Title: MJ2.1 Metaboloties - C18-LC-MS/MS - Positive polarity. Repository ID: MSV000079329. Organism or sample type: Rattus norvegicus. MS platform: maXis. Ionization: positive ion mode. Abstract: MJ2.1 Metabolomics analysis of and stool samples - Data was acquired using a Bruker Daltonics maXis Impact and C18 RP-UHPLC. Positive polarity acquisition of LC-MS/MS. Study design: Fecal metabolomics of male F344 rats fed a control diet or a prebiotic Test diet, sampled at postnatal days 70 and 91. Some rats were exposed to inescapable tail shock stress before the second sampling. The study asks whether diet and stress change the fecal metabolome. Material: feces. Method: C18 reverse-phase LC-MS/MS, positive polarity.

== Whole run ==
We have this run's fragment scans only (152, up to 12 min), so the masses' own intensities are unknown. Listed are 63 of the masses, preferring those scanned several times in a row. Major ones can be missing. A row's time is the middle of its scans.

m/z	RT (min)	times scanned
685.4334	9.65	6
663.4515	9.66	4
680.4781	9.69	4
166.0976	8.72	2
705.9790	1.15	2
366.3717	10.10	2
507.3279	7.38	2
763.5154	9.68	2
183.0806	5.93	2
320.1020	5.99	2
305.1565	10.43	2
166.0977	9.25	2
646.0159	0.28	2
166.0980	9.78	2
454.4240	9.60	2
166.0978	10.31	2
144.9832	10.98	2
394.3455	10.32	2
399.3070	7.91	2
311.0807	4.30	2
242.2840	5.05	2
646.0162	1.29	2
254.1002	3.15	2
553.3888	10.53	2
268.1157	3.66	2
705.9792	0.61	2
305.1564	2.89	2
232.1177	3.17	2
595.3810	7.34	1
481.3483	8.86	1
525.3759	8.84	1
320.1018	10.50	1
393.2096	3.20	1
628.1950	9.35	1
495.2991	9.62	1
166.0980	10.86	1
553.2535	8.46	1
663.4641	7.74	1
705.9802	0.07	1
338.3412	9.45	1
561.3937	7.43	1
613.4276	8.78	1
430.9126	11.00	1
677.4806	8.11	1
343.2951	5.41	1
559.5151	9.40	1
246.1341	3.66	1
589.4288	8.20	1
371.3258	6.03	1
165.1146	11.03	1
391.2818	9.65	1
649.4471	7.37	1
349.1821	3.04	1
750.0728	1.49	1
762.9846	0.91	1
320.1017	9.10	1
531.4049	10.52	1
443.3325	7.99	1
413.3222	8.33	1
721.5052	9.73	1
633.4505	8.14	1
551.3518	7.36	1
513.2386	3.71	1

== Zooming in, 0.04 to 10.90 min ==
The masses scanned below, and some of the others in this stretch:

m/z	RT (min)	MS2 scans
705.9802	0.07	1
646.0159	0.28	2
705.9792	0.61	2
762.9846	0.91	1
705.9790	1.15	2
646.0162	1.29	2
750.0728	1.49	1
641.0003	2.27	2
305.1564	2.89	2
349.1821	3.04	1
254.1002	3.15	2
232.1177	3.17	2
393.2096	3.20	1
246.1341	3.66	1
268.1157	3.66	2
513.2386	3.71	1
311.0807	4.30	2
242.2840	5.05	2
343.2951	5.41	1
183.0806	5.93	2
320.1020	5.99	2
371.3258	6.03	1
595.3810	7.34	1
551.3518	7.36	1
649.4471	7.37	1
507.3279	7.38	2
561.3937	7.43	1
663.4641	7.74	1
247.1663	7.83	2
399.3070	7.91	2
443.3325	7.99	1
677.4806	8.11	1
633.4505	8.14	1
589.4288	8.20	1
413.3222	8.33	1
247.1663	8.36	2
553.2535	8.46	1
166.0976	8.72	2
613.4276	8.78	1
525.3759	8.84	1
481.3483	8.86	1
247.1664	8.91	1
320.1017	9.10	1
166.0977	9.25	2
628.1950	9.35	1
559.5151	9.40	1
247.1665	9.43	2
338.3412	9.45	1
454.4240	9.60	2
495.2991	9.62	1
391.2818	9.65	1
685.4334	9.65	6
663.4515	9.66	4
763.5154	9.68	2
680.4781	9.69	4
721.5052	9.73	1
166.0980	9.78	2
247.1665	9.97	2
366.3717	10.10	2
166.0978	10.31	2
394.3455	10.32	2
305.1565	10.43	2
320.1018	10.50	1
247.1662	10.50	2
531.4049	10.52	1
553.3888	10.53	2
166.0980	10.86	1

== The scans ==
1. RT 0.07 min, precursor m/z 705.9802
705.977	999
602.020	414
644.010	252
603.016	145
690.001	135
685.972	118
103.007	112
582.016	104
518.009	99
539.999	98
Precursor loses HF to 685.972. No confident formula. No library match.

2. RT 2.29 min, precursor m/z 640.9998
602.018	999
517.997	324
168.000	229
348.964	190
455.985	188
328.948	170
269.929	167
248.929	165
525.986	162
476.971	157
Likely inorganic or metal-containing ion.

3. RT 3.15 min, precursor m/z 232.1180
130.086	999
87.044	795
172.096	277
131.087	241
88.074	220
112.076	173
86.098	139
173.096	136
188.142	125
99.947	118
Likely formula C10H17NO5 ([M+H]+, ion C10H18NO5+).

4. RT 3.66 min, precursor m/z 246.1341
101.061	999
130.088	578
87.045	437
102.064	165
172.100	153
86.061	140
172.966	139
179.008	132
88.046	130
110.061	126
Composition C11H20NO5+; not identified further. A better scan would help confirm this. Some main peaks are unassigned, so the spectrum may be mixed.

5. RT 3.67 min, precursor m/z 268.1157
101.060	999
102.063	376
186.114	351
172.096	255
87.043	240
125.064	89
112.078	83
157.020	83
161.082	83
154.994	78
Composition C11H19NNaO5+; not identified further. Another ion of the same compound would help confirm this.

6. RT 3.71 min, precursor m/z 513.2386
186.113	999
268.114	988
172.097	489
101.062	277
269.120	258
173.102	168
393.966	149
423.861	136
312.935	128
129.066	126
Fragments with one fitting formula: 172.097 C8H14NO3+, 129.066 C5H9N2O2+. No confident formula. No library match.

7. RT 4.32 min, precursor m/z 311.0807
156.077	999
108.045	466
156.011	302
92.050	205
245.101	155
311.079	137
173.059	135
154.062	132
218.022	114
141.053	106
Likely Sulfadimethoxine, COc1cc(NS(=O)(=O)c2ccc(N)cc2)nc(OC)n1 (C12H14N4O4S, [M+H]+). Likely class: Benzene and substituted derivatives.
Ranked candidates for C12H14N4O4S [M+H]+:
Sulfadimethoxine, COc1cc(NS(=O)(=O)c2ccc(N)cc2)nc(OC)n1 0.78
sulphamoprine, COc1cc(OC)nc(NS(=O)(=O)c2ccc(N)cc2)n1 0.09
Sulfadoxine, COc1ncnc(NS(=O)(=O)c2ccc(N)cc2)c1OC 0.05
other 0.08
Peaks:
311.079: C12H15N4O4S+ precursor
218.022: C6H8N3O4S+ (piece *S(=O)(=O)Nc1cc(OC)nc(OC)n1)
156.077: C6H10N3O2+ (piece *Nc1cc(OC)nc(OC)n1)
156.011: C6H6NO2S+ (piece *S(=O)(=O)c1ccc(N)cc1)
154.062: C6H8N3O2+ (piece *Nc1cc(OC)nc(OC)n1)
141.053: C5H7N3O2+•
108.045: C6H6NO+
92.050: C6H6N+ (piece *c1ccc(N)cc1)

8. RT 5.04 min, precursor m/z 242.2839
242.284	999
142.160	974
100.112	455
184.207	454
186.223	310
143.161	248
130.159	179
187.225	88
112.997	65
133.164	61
Composition C16H36N+; not identified further. Likely class: Organonitrogen compounds. A better scan would help confirm this.
Peaks:
242.284: C16H36N+ precursor
142.160: C9H20N+
130.159: C8H20N+
100.112: C6H14N+

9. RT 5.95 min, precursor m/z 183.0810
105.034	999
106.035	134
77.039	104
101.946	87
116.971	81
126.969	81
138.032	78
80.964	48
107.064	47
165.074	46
Tentatively Benzophenone, O=C(c1ccccc1)c1ccccc1 (C13H10O, [M+H]+). A better scan would help confirm this.
Ranked candidates for C13H10O [M+H]+:
Benzophenone, O=C(c1ccccc1)c1ccccc1 0.54
Carlina oxide, C(#Cc1ccco1)Cc1ccccc1 0.06
2-(3-phenylpropa-1,2-dienyl)furan, C(=Cc1ccccc1)=Cc1ccco1 0.04
other 0.36
Peaks:
105.034: C7H5O+
77.039: C6H5+

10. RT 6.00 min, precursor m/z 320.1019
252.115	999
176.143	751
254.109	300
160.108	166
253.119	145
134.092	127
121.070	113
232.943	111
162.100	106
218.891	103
Likely formula C15H20ClNO3 ([M+Na]+, ion C15H20ClNNaO3+). A better scan would help confirm this.
Peaks:
252.115: C14H19ClNO+
176.143: C12H18N+

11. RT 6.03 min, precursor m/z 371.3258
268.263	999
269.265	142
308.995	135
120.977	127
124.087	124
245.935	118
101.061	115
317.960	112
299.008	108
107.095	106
Best ion formula, uncertain: C21H43N2O3+. Some main peaks are unassigned, so the spectrum may be mixed.

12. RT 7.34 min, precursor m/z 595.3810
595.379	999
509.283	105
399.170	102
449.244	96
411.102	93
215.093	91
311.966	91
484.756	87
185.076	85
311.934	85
Best ion formula, uncertain: C31H56NaO9+. Another ion of the same compound would help confirm this.

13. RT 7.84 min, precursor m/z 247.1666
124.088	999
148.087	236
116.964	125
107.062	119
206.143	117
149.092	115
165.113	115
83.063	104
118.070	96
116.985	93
Best ion formula, uncertain: C12H19N6+. A better scan would help confirm this.
Peaks:
165.113: C8H13N4+
148.087: C8H10N3+
124.088: C6H10N3+

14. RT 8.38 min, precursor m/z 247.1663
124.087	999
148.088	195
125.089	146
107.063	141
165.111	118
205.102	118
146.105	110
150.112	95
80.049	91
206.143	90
Best ion formula, uncertain: C12H19N6+.
Peaks:
148.088: C8H10N3+
124.087: C6H10N3+
80.049: C5H6N+

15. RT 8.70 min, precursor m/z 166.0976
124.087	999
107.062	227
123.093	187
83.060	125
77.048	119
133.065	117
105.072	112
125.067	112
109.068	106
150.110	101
Best ion formula, uncertain: C8H12N3O+.
Peaks:
124.087: C6H10N3+
123.093: C7H11N2+
83.060: C4H7N2+

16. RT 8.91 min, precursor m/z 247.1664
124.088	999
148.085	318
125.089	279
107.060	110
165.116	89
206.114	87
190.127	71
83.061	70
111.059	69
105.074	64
Composition C12H19N6+; not identified further. A better scan would help confirm this.
Peaks:
124.088: C6H10N3+
107.060: C6H7N2+

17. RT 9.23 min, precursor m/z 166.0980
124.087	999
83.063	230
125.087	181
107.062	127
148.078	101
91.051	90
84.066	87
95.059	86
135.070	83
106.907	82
Likely formula C8H11N3O ([M+H]+, ion C8H12N3O+). A better scan would help confirm this.
Ranked candidates for C8H11N3O [M+H]+:
CC(=O)Nc1cc(C)cc(N)n1 (in silico) 0.04
CC(=O)Nc1nc(N)ccc1C (in silico) 0.04
CC(=O)Nc1ccc(C)c(N)n1 (in silico) 0.03
other 0.89
Peaks:
124.087: C6H10N3+

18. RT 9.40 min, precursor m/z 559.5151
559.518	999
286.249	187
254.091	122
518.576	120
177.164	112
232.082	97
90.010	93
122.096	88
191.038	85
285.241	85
Best ion formula, uncertain: C34H68N2NaO2+. Another ion of the same compound would help confirm this.

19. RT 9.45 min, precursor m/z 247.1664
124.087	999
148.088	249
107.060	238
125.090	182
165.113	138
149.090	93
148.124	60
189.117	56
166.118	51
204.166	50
Composition C12H19N6+; not identified further. A better scan would help confirm this.
Peaks:
165.113: C8H13N4+
124.087: C6H10N3+
107.060: C6H7N2+

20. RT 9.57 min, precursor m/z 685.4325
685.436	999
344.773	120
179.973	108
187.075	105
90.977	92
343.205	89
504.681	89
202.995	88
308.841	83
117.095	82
Best ion formula, uncertain: C42H63NaO4P+. Another ion of the same compound would help confirm this.

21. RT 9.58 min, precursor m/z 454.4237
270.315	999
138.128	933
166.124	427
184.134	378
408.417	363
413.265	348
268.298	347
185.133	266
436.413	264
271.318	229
Tentatively 10-(octadecylamino)-10-oxodecanoic acid, CCCCCCCCCCCCCCCCCCNC(=O)CCCCCCCCC(=O)O or a related isomer (C28H55NO3, [M+H]+). A better scan would help confirm this.
Peaks:
436.413: C28H54NO2+
270.315: C18H40N+
185.133: C14H17+
166.124: C10H16NO+
138.128: C9H16N+

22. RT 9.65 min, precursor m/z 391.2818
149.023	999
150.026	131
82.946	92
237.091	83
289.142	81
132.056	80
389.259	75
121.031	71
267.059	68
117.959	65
Best ion formula, uncertain: C22H40NaO4+.

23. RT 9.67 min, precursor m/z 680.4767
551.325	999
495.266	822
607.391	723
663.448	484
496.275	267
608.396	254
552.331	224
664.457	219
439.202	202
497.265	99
Composition C42H67NO4P+; not identified further.

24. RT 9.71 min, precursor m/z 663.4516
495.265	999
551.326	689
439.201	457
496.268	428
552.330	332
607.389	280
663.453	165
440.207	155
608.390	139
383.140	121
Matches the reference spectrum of Tris(2,4-di-tert-butylphenyl)phosphate. Formula C42H63O4P, ion [M+H]+, structure CC(C)(C)c1ccc(OP(=O)(Oc2ccc(C(C)(C)C)cc2C(C)(C)C)Oc2ccc(C(C)(C)C)cc2C(C)(C)C)c(C(C)(C)C)c1.
Peaks:
663.453: C42H64O4P+ precursor
607.389: C38H56O4P+
551.326: C34H48O4P+
495.265: C30H40O4P+
439.201: C26H32O4P+
383.140: C22H24O4P+

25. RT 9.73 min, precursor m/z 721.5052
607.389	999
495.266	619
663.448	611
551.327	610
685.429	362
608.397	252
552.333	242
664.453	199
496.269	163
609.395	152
Best ion formula, uncertain: C44H70N2O4P+. Another ion of the same compound would help confirm this.
Peaks:
608.397: C38H57O4P+•
607.389: C38H56O4P+
551.327: C34H48O4P+
495.266: C30H40O4P+

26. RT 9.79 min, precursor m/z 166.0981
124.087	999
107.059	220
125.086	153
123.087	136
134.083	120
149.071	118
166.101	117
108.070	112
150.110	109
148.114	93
Likely formula C8H11N3O ([M+H]+, ion C8H12N3O+). A better scan would help confirm this.
Ranked candidates for C8H11N3O [M+H]+:
CC(=O)Nc1ccc(C)c(N)n1 (in silico) 0.04
CC(=O)Nc1c(N)cccc1N (in silico) 0.03
CC(=O)Nc1cc(C)cc(N)n1 (in silico) 0.03
other 0.90
Peaks:
149.071: C8H9N2O+
124.087: C6H10N3+

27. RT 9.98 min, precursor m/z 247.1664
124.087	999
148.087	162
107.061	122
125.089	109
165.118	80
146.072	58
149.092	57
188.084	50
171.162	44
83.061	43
Best ion formula, uncertain: C12H19N6+.
Peaks:
148.087: C8H10N3+
146.072: C8H8N3+
124.087: C6H10N3+
107.061: C6H7N2+
83.061: C4H7N2+

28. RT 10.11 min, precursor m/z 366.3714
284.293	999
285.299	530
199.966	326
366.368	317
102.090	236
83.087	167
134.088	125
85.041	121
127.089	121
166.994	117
Composition C24H48NO+; not identified further. A better scan would help confirm this. Some main peaks are unassigned, so the spectrum may be mixed.

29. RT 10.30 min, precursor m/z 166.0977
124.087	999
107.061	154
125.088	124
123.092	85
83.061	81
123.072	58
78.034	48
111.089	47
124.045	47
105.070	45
Likely formula C8H11N3O ([M+H]+, ion C8H12N3O+). A better scan would help confirm this.
Ranked candidates for C8H11N3O [M+H]+:
CC(=O)Nc1nc(N)ccc1C (in silico) 0.05
CC(=O)Nc1cc(C)cc(N)n1 (in silico) 0.04
CC(=O)Nc1ccc(C)c(N)n1 (in silico) 0.04
other 0.87
Peaks:
124.087: C6H10N3+
123.092: C7H11N2+
107.061: C6H7N2+
78.034: C5H4N+

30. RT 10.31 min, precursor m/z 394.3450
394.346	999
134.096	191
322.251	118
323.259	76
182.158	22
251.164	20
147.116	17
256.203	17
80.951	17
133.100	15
Best ion formula, uncertain: C28H44N+.
Peaks:
394.346: C28H44N+ precursor
322.251: C23H32N+
147.116: C11H15+
134.096: C9H12N+

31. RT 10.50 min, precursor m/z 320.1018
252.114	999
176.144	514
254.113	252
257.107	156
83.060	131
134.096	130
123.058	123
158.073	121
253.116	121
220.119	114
Fragments with one fitting formula: 83.060 C4H7N2+. No confident formula. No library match.

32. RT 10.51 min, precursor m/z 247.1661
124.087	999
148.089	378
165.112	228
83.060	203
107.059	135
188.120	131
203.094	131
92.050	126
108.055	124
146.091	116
Best ion formula, uncertain: C12H19N6+. A better scan would help confirm this.

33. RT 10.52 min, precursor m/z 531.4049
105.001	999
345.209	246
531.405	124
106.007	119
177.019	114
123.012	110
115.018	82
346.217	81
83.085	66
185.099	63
Best ion formula, uncertain: C30H59O5S+.
Ranked candidates for C30H58O5S [M+H]+:
Didodecyl 3,3'-sulphinylbispropionate, CCCCCCCCCCCCOC(=O)CC[S+]([O-])CCC(=O)OCCCCCCCCCCCC 0.14
other 0.86
Peaks:
531.405: C30H59O5S+ precursor
345.209: C18H33O4S+
185.099: C10H17OS+
105.001: C3H5O2S+
83.085: C6H11+

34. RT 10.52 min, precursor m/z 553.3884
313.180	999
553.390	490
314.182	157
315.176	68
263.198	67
Likely formula C30H58O5S ([M+Na]+, ion C30H58NaO5S+).
Ranked candidates for C30H58O5S [M+Na]+:
Didodecyl 3,3'-sulphinylbispropionate, CCCCCCCCCCCCOC(=O)CC[S+]([O-])CCC(=O)OCCCCCCCCCCCC 0.37
other 0.63
Peaks:
553.390: C30H58NaO5S+ precursor
313.180: C15H30NaO3S+
263.198: C15H28NaO2+

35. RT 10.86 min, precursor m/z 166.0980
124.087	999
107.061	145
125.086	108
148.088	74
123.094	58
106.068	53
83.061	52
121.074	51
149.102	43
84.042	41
Likely formula C8H11N3O ([M+H]+, ion C8H12N3O+). A better scan would help confirm this.
Ranked candidates for C8H11N3O [M+H]+:
N-(4,6-dimethylpyrimidin-2-yl)acetamide, CC(=O)Nc1nc(C)cc(C)n1 0.13
other 0.87
Peaks:
124.087: C6H10N3+
107.061: C6H7N2+
83.061: C4H7N2+

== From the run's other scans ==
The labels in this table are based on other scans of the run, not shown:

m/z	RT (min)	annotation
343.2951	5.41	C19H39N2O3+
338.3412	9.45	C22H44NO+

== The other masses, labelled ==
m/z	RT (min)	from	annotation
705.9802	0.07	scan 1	not assigned
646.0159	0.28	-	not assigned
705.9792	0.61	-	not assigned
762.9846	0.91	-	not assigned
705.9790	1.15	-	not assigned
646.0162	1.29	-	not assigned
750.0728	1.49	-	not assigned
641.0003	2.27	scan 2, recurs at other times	probably an inorganic or metal-containing ion (perhaps background, or a peak's tail)
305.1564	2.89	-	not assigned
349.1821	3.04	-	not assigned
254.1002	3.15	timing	probably [M+Na]+ of the molecule that gives 232.1177 (C10H17NO5)
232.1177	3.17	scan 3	probably C10H17NO5 [M+H]+
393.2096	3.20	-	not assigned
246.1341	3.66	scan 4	probably C11H20NO5+ (the spectrum may be mixed)
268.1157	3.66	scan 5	probably C11H19NNaO5+
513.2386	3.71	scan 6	not assigned
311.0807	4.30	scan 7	likely Sulfadimethoxine, C12H14N4O4S [M+H]+, often an added standard
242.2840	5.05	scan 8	probably C16H36N+
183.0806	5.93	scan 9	tentatively Benzophenone, C13H10O [M+H]+, usually a lab contaminant
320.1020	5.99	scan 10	probably C15H20ClNO3 [M+Na]+
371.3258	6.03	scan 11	tentatively C21H43N2O3+ (the spectrum may be mixed)
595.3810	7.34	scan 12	tentatively C31H56NaO9+
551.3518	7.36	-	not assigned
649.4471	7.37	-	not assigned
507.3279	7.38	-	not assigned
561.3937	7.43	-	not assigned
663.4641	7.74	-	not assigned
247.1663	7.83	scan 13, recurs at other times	tentatively C12H19N6+ (perhaps background, or a peak's tail)
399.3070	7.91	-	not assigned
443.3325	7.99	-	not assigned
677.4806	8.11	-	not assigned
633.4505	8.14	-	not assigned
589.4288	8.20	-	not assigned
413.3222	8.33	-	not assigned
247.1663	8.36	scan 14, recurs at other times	tentatively C12H19N6+ (perhaps background, or a peak's tail)
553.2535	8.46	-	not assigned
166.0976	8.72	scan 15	tentatively C8H12N3O+
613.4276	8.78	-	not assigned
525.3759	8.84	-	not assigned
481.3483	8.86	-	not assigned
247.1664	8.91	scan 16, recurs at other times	probably C12H19N6+ (perhaps background, or a peak's tail)
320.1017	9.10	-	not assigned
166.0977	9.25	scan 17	probably C8H11N3O [M+H]+
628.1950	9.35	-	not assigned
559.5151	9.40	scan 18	tentatively C34H68N2NaO2+
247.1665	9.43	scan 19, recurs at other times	probably C12H19N6+ (perhaps background, or a peak's tail)
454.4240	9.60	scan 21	tentatively 10-(octadecylamino)-10-oxodecanoic acid or an isomer, C28H55NO3 [M+H]+, usually a lab contaminant
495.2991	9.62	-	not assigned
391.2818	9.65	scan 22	tentatively C22H40NaO4+
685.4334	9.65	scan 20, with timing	probably [M+Na]+ of the molecule that gives 663.4515 (putatively Tris(2,4-di-tert-butylphenyl)phosphate), usually a lab contaminant
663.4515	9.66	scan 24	putatively Tris(2,4-di-tert-butylphenyl)phosphate, C42H63O4P [M+H]+, usually a lab contaminant
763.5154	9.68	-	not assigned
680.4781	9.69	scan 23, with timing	probably [M+NH4]+ of the molecule that gives 663.4515 (putatively Tris(2,4-di-tert-butylphenyl)phosphate), usually a lab contaminant
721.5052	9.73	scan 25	tentatively C44H70N2O4P+
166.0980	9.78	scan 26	probably C8H11N3O [M+H]+
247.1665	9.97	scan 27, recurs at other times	tentatively C12H19N6+ (perhaps background, or a peak's tail)
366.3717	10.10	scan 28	probably C24H48NO+ (the spectrum may be mixed)
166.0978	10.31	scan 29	probably C8H11N3O [M+H]+
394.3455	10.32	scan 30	tentatively C28H44N+
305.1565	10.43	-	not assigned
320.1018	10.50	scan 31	not assigned
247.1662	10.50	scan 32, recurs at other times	tentatively C12H19N6+ (perhaps background, or a peak's tail)
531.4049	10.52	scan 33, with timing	probably [M+H]+ of the molecule that gives 553.3888 (C30H58O5S)
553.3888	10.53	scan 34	probably C30H58O5S [M+Na]+
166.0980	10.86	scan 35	probably C8H11N3O [M+H]+

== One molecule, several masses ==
- At 3.17 min, 2 masses probably come from one molecule, C10H17NO5: 232.1177 [M+H]+ and 254.1002 [M+Na]+.
- At 9.66 min, 3 masses probably come from one molecule, putatively Tris(2,4-di-tert-butylphenyl)phosphate (C42H63O4P), usually a lab contaminant: 663.4515 [M+H]+, 685.4334 [M+Na]+ and 680.4781 [M+NH4]+.
- At 10.53 min, 2 masses probably come from one molecule, C30H58O5S: 553.3888 [M+Na]+ and 531.4049 [M+H]+.